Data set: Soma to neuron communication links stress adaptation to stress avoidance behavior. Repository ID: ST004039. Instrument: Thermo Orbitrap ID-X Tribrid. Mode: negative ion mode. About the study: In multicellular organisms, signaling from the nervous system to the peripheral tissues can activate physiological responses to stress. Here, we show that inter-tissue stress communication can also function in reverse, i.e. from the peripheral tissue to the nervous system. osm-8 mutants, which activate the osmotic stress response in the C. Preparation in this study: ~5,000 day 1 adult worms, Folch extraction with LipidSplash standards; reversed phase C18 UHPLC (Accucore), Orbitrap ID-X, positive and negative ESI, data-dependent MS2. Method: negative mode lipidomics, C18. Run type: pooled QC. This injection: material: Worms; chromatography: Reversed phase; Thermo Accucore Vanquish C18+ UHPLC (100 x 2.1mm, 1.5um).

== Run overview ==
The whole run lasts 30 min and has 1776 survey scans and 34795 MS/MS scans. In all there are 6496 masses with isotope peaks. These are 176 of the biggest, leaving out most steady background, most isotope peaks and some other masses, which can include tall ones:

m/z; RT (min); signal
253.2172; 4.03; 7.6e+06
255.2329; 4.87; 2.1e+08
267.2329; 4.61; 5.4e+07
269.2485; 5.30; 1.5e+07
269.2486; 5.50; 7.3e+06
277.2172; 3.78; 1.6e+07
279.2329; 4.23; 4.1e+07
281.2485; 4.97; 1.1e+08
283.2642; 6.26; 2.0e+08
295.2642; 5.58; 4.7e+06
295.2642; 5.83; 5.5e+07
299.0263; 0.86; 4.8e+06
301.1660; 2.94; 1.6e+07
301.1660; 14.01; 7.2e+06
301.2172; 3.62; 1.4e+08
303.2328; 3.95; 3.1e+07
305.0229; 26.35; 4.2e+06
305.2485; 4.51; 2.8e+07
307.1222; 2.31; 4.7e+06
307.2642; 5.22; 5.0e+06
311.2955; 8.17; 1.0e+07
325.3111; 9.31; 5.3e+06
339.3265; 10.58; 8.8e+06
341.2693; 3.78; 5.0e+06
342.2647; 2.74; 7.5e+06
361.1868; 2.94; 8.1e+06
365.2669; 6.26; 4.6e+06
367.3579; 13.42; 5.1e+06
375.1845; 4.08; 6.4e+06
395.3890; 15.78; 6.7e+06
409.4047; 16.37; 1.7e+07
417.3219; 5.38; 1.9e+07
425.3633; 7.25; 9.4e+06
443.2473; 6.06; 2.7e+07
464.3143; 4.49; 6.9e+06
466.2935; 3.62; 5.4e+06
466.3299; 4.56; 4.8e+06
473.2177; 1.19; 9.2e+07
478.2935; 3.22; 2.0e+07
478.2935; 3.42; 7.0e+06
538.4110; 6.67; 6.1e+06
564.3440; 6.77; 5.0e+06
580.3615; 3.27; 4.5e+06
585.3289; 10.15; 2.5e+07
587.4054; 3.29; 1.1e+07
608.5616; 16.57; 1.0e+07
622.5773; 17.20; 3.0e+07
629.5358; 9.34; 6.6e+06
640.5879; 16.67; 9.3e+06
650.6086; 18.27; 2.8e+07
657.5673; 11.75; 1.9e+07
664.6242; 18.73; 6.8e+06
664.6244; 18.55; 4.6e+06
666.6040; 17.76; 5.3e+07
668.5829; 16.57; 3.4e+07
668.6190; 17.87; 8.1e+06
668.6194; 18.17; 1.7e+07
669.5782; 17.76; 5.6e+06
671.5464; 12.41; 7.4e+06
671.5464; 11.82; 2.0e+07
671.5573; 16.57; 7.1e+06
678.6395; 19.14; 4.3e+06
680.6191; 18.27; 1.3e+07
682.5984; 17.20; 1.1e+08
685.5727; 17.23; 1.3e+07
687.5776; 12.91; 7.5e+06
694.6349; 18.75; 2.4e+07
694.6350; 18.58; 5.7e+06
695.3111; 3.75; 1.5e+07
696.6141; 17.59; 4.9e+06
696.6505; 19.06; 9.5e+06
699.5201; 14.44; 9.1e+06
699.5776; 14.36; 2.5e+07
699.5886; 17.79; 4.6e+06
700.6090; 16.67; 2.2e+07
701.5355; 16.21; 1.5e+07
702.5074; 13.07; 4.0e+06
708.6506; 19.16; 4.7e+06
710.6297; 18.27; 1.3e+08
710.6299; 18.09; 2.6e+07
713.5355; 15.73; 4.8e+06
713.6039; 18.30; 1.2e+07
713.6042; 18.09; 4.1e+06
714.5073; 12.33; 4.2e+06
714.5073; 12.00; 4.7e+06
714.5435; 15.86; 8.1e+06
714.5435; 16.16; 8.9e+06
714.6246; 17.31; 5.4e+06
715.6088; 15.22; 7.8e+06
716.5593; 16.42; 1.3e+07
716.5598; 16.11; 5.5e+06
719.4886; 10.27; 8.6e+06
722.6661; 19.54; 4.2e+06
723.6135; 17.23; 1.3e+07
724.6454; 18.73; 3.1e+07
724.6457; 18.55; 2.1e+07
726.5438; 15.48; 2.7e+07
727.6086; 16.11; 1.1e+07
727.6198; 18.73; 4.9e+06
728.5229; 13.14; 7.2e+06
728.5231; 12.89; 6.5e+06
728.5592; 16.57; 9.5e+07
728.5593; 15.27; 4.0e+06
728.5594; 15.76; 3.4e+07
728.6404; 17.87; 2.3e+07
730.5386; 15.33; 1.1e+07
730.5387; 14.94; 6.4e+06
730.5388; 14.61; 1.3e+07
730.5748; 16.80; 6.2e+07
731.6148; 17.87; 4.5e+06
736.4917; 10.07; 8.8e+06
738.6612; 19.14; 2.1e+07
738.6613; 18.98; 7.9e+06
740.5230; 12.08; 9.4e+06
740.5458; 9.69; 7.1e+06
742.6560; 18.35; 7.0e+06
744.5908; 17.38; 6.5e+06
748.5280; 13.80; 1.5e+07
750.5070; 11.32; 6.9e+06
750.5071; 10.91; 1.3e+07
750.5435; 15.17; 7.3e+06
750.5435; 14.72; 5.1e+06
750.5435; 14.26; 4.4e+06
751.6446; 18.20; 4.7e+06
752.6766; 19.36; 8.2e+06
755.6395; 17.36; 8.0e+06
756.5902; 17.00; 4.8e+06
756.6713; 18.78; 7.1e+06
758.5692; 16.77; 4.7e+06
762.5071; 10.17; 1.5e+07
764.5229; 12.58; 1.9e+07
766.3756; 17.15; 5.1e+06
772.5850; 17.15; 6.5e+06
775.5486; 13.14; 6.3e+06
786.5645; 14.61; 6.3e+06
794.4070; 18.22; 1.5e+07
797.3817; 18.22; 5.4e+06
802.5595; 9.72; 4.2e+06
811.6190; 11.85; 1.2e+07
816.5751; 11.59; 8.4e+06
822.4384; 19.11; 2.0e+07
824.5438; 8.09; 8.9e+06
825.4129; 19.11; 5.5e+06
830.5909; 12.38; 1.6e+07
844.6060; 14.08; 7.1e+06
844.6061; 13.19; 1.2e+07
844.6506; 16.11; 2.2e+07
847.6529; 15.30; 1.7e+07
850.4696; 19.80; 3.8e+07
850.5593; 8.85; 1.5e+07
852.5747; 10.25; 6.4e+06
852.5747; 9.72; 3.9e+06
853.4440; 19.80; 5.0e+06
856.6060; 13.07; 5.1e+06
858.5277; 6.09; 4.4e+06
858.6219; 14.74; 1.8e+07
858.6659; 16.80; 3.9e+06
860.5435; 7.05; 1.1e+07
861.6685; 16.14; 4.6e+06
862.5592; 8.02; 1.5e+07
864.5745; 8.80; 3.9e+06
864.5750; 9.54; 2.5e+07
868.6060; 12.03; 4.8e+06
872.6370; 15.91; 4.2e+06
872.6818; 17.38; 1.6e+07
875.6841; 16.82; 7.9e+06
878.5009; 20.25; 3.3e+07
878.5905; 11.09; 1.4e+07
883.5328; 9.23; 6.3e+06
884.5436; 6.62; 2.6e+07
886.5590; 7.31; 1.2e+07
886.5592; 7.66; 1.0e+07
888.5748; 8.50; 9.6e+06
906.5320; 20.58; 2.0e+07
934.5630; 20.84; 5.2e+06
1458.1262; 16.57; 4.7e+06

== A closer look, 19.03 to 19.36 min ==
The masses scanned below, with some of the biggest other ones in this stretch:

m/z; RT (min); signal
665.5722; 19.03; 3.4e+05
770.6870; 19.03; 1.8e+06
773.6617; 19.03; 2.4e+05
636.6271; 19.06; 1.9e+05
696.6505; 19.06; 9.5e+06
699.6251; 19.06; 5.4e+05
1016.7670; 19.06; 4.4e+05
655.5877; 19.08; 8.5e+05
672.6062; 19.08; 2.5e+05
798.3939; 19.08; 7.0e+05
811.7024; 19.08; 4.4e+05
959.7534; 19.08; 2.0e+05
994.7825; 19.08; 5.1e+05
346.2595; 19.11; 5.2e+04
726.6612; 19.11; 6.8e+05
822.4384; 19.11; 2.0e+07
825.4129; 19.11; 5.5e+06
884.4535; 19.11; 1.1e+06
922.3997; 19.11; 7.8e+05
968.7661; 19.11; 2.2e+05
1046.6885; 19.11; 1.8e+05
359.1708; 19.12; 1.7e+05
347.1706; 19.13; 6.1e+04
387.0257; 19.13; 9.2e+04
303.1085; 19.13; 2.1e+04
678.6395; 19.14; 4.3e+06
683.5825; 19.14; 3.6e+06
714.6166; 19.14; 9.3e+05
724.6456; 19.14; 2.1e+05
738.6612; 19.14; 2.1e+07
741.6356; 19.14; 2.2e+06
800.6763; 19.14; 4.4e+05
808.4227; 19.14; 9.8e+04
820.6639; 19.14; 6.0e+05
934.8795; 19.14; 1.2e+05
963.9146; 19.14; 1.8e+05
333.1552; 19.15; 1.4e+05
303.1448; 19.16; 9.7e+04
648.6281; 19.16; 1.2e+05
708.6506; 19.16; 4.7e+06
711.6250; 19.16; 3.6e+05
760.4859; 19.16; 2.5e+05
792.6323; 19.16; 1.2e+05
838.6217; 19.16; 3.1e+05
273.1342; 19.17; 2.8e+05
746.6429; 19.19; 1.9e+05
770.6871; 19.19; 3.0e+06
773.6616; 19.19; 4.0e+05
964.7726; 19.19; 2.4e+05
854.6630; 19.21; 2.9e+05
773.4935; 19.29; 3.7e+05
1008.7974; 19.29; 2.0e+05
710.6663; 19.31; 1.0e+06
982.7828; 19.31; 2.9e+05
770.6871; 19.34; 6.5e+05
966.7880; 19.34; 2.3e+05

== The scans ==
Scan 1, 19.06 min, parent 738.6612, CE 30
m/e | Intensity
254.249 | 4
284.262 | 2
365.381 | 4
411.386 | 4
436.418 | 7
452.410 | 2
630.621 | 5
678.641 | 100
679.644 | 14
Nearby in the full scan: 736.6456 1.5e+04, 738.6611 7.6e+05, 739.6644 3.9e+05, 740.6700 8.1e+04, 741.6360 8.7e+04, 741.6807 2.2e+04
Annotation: Ion formula C45H88NO6-; adduct and structure open. Confidence 0.99. Class: Sphingolipids.
Annotated peaks:
  254.249 C16H32NO-
  630.621 C42H80NO2-
  678.641 C43H84NO4-

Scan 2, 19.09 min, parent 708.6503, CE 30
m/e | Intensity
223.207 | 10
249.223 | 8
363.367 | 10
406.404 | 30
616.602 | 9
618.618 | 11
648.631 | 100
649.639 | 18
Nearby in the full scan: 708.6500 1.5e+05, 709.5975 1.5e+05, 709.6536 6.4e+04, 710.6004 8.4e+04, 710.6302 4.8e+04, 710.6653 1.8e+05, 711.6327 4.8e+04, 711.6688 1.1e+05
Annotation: C44H86NO5-; most likely C42H83NO3 as [M+CH3COO]-. No structure assigned. Confidence 0.99. Class: Sphingolipids.
Annotated peaks:
  223.207 C15H27O-
  249.223 C17H29O-
  618.618 C41H80NO2-
  648.631 C42H82NO3-

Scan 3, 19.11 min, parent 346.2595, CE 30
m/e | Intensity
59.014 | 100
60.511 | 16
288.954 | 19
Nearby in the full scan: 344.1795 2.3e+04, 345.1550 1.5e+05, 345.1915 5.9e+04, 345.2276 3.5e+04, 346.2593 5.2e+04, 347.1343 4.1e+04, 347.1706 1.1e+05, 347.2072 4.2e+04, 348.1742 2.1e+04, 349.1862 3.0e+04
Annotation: Ion formula C18H36NO5-; adduct and structure open. A better scan would help confirm this. Confidence 0.95.
Annotated peaks:
  59.014 C2H3O2-

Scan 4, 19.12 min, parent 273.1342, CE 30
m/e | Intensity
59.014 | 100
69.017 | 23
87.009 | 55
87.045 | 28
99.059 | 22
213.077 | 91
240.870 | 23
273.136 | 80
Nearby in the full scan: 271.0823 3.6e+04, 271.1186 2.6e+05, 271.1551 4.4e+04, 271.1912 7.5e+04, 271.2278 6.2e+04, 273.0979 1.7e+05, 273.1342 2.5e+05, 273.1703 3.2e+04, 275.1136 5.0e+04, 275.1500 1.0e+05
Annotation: Ion formula C13H21O6-; adduct and structure open. Confidence 0.99.
Annotated peaks:
  59.014 C2H3O2-
  87.009 C3H3O3-
  87.045 C4H7O2-
  213.077 C10H13O5-
  273.136 precursor

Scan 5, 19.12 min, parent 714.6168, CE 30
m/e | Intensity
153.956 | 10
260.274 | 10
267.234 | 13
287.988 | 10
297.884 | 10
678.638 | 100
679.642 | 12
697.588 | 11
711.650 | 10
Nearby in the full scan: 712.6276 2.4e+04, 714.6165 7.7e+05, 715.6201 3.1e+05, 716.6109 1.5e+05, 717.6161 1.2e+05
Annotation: Appears at about the same time as scan 1, and the two masses fit one molecule, C43H85NO4, as [M+CH3COO]- there and [M+Cl]- here. That would make the ion C43H85ClNO4-.

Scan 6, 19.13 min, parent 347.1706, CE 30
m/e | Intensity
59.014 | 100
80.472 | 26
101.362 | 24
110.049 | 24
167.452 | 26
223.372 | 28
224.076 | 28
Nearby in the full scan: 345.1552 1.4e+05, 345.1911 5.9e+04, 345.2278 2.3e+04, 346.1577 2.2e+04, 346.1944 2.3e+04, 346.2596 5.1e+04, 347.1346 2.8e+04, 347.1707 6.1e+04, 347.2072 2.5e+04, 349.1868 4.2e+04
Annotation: Best ion formula, uncertain: C16H27O8-. Much of the strong signal is not assigned to this ion.

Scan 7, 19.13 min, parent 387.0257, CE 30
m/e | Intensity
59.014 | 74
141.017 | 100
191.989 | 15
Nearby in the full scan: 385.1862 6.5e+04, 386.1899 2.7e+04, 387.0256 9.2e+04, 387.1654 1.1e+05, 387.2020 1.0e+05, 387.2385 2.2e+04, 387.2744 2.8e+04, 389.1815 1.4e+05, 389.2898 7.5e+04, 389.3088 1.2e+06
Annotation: Probably not a sample metabolite as such: salt cluster ion, C10H15O10Na4-. A better scan would help confirm this. Confidence 0.86. The spectrum may be mixed.

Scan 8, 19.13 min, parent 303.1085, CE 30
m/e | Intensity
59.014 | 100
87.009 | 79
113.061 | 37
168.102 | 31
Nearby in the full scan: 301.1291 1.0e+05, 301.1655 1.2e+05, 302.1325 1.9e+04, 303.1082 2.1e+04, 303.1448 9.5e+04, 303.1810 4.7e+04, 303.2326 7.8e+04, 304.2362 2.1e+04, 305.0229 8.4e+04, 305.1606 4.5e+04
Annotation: Best ion formula, uncertain: C13H19O8-. Confidence 0.72. The spectrum may be mixed.
Annotated peaks:
  59.014 C2H3O2-
  87.009 C3H3O3-
  113.061 C6H9O2-

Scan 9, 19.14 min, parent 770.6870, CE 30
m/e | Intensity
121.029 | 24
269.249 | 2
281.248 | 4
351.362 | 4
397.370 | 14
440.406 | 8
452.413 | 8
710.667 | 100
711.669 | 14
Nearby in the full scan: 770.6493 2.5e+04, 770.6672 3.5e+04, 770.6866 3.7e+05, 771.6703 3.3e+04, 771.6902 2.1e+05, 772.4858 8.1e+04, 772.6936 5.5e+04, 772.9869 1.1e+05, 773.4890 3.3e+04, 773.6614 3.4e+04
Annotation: C46H92NO7-; most likely C44H89NO5 as [M+CH3COO]-. No structure assigned. Confidence 0.98. Class: Sphingolipids.
Annotated peaks:
  121.029 C7H5O2-
  397.370 C28H47N-•
  710.667 C44H88NO5-

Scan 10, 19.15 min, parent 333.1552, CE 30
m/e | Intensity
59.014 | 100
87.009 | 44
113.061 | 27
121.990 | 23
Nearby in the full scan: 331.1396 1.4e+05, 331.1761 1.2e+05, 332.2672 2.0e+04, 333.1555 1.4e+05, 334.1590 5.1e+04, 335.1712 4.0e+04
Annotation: Ion formula C15H25O8-; adduct and structure open. Confidence 0.91.
Annotated peaks:
  59.014 C2H3O2-
  87.009 C3H3O3-
  113.061 C6H9O2-

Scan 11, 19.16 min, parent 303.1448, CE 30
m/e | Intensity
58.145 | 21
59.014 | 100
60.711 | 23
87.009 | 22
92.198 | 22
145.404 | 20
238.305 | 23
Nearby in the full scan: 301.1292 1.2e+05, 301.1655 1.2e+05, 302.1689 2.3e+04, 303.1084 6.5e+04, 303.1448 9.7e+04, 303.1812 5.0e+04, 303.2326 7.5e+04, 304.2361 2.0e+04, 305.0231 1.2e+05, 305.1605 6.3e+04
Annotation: Ion formula C14H23O7-; adduct and structure open. Confidence 0.98. The spectrum may be mixed.
Annotated peaks:
  59.014 C2H3O2-
  87.009 C3H3O3-

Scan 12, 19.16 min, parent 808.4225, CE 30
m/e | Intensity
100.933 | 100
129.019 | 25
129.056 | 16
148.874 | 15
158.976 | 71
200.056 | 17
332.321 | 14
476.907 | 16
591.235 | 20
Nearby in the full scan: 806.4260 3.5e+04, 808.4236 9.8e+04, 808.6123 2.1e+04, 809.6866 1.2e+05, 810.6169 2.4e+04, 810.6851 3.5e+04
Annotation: No confident formula. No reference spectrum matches.

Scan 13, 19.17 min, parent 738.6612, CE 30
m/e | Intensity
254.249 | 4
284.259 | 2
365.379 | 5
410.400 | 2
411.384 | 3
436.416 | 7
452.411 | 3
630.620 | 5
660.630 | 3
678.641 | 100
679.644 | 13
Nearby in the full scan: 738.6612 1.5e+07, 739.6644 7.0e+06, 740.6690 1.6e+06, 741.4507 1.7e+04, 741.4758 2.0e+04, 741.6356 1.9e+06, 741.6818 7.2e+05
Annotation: Ion formula C45H88NO6-; adduct and structure open. Confidence 0.99. Class: Sphingolipids.
Annotated peaks:
  254.249 C16H32NO-
  365.379 C25H49O-
  436.416 C28H54NO2-
  630.620 C42H80NO2-
  678.641 C43H84NO4-

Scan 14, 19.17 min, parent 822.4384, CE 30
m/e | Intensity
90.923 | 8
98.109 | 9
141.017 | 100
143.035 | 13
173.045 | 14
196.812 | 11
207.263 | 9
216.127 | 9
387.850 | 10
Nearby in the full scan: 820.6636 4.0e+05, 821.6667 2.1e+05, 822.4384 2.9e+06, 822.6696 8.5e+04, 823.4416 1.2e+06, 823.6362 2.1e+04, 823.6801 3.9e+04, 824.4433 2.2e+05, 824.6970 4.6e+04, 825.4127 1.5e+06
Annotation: No confident formula. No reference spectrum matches.

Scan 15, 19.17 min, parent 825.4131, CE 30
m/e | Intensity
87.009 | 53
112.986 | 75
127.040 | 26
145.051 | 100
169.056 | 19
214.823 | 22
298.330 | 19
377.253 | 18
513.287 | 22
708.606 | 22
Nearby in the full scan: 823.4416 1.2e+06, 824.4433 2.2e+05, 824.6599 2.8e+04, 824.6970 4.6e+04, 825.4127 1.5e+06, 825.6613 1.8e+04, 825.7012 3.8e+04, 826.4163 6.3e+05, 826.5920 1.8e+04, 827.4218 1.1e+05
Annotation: No confident formula. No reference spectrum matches.

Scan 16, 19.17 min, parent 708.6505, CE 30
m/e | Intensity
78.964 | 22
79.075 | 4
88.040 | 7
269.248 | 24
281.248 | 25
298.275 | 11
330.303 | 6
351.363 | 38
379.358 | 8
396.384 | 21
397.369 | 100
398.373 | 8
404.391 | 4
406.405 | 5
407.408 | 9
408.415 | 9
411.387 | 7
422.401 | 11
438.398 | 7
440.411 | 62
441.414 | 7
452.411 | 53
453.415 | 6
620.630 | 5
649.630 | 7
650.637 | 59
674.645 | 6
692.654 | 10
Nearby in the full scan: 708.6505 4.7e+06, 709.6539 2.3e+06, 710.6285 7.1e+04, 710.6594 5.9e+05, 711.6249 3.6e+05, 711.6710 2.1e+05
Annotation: C44H86NO5-; most likely C44H87NO5 as [M-H]-. No structure assigned. Confidence 0.97.
Annotated peaks:
  88.040 C3H6NO2-
  269.248 C17H33O2-
  281.248 C18H33O2-
  298.275 C18H36NO2-
  351.363 C24H47O-
  379.358 C25H47O2-
  396.384 C25H50NO2-
  397.369 C25H49O3-
  406.405 C27H52NO-
  422.401 C27H52NO2-
  440.411 C27H54NO3-
  452.411 C28H54NO3-

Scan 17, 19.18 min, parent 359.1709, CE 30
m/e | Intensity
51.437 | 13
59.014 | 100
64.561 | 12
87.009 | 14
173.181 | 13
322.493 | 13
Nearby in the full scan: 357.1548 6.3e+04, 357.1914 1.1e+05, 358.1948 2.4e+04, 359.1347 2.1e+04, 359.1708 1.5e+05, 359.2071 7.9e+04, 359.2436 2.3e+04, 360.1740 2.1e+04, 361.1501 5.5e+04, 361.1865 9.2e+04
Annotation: Ion formula C17H27O8-; adduct and structure open. Confidence 0.94.
Annotated peaks:
  59.014 C2H3O2-
  87.009 C3H3O3-

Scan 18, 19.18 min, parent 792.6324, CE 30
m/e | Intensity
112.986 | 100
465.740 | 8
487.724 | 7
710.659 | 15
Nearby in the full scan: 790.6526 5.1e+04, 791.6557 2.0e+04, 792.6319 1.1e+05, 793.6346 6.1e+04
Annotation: Comes out with scan 1, and together they fit one molecule, C43H85NO4, as [M+CH3COO]- there and [M+CF3COO]- here. Likely the lipid Cer 43:1;O3 (C43H85NO4, [M+CF3COO]-). Another ion of the same compound would help confirm this. Confidence 0.81.
Annotated peaks:
  112.986 C2F3O2-

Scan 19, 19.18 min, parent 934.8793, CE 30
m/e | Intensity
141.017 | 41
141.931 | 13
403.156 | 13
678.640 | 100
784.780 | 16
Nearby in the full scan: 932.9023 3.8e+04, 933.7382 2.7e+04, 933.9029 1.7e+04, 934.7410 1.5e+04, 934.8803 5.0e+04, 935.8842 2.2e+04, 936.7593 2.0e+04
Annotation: Best ion formula, uncertain: C59H116NO6-. Confidence 0.89.
Annotated peaks:
  678.640 C43H84NO4-

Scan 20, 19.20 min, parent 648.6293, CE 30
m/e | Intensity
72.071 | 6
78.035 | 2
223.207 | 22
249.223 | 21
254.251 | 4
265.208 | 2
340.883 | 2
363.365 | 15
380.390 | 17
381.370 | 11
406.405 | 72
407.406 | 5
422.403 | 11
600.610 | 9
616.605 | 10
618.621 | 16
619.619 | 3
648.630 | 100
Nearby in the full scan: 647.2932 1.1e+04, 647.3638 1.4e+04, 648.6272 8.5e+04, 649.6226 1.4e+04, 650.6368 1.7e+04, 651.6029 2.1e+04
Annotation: Comes out with scan 2, and the two masses fit one molecule, C42H83NO3, as [M+CH3COO]- there and [M-H]- here. Lipid Cer 42:1;O2 (C42H83NO3, [M-H]-); chains and positions are not fixed. Confidence 0.97.
Annotated peaks:
  223.207 C15H27O-
  249.223 C17H29O-
  380.390 C25H50NO-
  406.405 C27H52NO-
  600.610 C41H78NO-
  616.605 C41H78NO2-
  618.621 C41H80NO2-
  648.630 precursor

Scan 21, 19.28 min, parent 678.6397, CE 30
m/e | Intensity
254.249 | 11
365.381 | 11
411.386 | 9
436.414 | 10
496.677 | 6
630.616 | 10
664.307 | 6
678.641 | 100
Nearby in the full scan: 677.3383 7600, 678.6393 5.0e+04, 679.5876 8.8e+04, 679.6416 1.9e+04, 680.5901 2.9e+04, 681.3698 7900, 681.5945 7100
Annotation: Comes out with scan 18, and together they fit one molecule, C43H85NO4, as [M+CF3COO]- there and [M-H]- here. The ion is then C43H84NO4-.

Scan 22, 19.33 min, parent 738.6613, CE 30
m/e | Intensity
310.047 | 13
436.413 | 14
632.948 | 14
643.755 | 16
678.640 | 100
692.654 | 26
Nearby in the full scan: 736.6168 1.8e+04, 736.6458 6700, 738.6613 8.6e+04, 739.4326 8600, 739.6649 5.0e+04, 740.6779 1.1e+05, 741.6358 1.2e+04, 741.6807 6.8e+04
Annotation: Ion formula C45H88NO6-; adduct and structure open. Confidence 0.95.
Annotated peaks:
  678.640 C43H84NO4-
  692.654 C44H86NO4-

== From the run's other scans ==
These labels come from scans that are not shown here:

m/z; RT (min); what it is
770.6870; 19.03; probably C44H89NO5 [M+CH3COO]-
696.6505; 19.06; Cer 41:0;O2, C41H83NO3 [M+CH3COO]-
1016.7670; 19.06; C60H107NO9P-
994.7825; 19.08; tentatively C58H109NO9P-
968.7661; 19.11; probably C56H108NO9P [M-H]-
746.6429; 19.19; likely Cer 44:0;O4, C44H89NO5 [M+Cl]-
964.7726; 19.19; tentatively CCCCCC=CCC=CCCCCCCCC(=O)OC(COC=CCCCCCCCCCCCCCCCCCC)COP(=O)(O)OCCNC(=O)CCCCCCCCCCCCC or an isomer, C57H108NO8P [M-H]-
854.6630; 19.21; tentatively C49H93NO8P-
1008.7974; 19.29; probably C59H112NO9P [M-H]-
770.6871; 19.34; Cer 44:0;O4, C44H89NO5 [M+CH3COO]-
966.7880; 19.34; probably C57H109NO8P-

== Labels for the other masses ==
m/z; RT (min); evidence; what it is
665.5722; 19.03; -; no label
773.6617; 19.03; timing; probably [M+NO3]- of the molecule that gives 770.6870 (C44H89NO5)
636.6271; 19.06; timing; probably [M-H]- of the molecule that gives 696.6505 (Cer 41:0;O2)
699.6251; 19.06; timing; probably [M+NO3]- of the molecule that gives 696.6505 (Cer 41:0;O2)
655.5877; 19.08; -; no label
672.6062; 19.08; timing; probably [M+Cl]- of the molecule that gives 696.6505 (Cer 41:0;O2)
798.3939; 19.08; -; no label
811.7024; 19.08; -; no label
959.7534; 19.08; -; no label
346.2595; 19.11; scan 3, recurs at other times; probably C18H36NO5- (perhaps background, or a peak's tail)
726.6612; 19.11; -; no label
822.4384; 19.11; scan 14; no label
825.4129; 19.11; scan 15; no label
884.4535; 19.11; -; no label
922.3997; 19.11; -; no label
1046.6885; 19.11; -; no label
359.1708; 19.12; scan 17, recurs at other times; C17H27O8- (perhaps background, or a peak's tail)
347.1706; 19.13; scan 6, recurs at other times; tentatively C16H27O8- (the spectrum may be mixed) (perhaps background, or a peak's tail)
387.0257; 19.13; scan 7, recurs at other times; probably a salt cluster ion (perhaps background, or a peak's tail)
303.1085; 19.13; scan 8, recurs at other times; tentatively C13H19O8- (the spectrum may be mixed) (perhaps background, or a peak's tail)
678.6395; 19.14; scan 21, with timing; probably [M-H]- of the molecule that gives 792.6323 (likely Cer 43:1;O3)
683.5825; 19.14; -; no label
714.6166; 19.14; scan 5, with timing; probably [M+Cl]- of the molecule that gives 792.6323 (likely Cer 43:1;O3)
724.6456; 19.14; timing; probably [M+HCOO]- of the molecule that gives 792.6323 (likely Cer 43:1;O3)
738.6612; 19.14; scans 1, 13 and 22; C45H88NO6-
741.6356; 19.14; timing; probably [M+NO3]- of the molecule that gives 792.6323 (likely Cer 43:1;O3)
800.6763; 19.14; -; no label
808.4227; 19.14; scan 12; no label
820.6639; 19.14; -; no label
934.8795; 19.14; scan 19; tentatively C59H116NO6-
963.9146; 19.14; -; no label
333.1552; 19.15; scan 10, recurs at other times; C15H25O8- (perhaps background, or a peak's tail)
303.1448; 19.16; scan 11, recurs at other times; C14H23O7- (the spectrum may be mixed) (perhaps background, or a peak's tail)
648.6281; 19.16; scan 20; Cer 42:1;O2, C42H83NO3 [M-H]-
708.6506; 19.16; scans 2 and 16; probably C42H83NO3 [M+CH3COO]-
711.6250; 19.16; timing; probably [M+NO3]- of the molecule that gives 648.6281 (Cer 42:1;O2)
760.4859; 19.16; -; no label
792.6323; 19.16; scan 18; likely Cer 43:1;O3, C43H85NO4 [M+CF3COO]-
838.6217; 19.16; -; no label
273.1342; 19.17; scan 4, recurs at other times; C13H21O6- (perhaps background, or a peak's tail)
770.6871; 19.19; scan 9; probably C44H89NO5 [M+CH3COO]-
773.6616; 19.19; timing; probably [M+NO3]- of the molecule that gives 746.6429 (likely Cer 44:0;O4)
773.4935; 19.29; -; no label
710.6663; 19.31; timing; probably [M-H]- of the molecule that gives 770.6871 (Cer 44:0;O4)
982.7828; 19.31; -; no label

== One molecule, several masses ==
- At 19.03 min, 2 masses probably come from one molecule, C44H89NO5: 770.6870 [M+CH3COO]- and 773.6617 [M+NO3]-.
- At 19.06 min, 4 masses probably come from one molecule, Cer 41:0;O2 (C41H83NO3): 696.6505 [M+CH3COO]-, 636.6271 [M-H]-, 672.6062 [M+Cl]- and 699.6251 [M+NO3]-.
- At 19.16 min, 5 masses probably come from one molecule, likely Cer 43:1;O3 (C43H85NO4): 792.6323 [M+CF3COO]-, 678.6395 [M-H]-, 724.6456 [M+HCOO]-, 714.6166 [M+Cl]- and 741.6356 [M+NO3]-.
- At 19.16 min, 2 masses probably come from one molecule, Cer 42:1;O2 (C42H83NO3): 648.6281 [M-H]- and 711.6250 [M+NO3]-.
- At 19.19 min, 2 masses probably come from one molecule, likely Cer 44:0;O4 (C44H89NO5): 746.6429 [M+Cl]- and 773.6616 [M+NO3]-.
- At 19.34 min, 2 masses probably come from one molecule, Cer 44:0;O4 (C44H89NO5): 770.6871 [M+CH3COO]- and 710.6663 [M-H]-.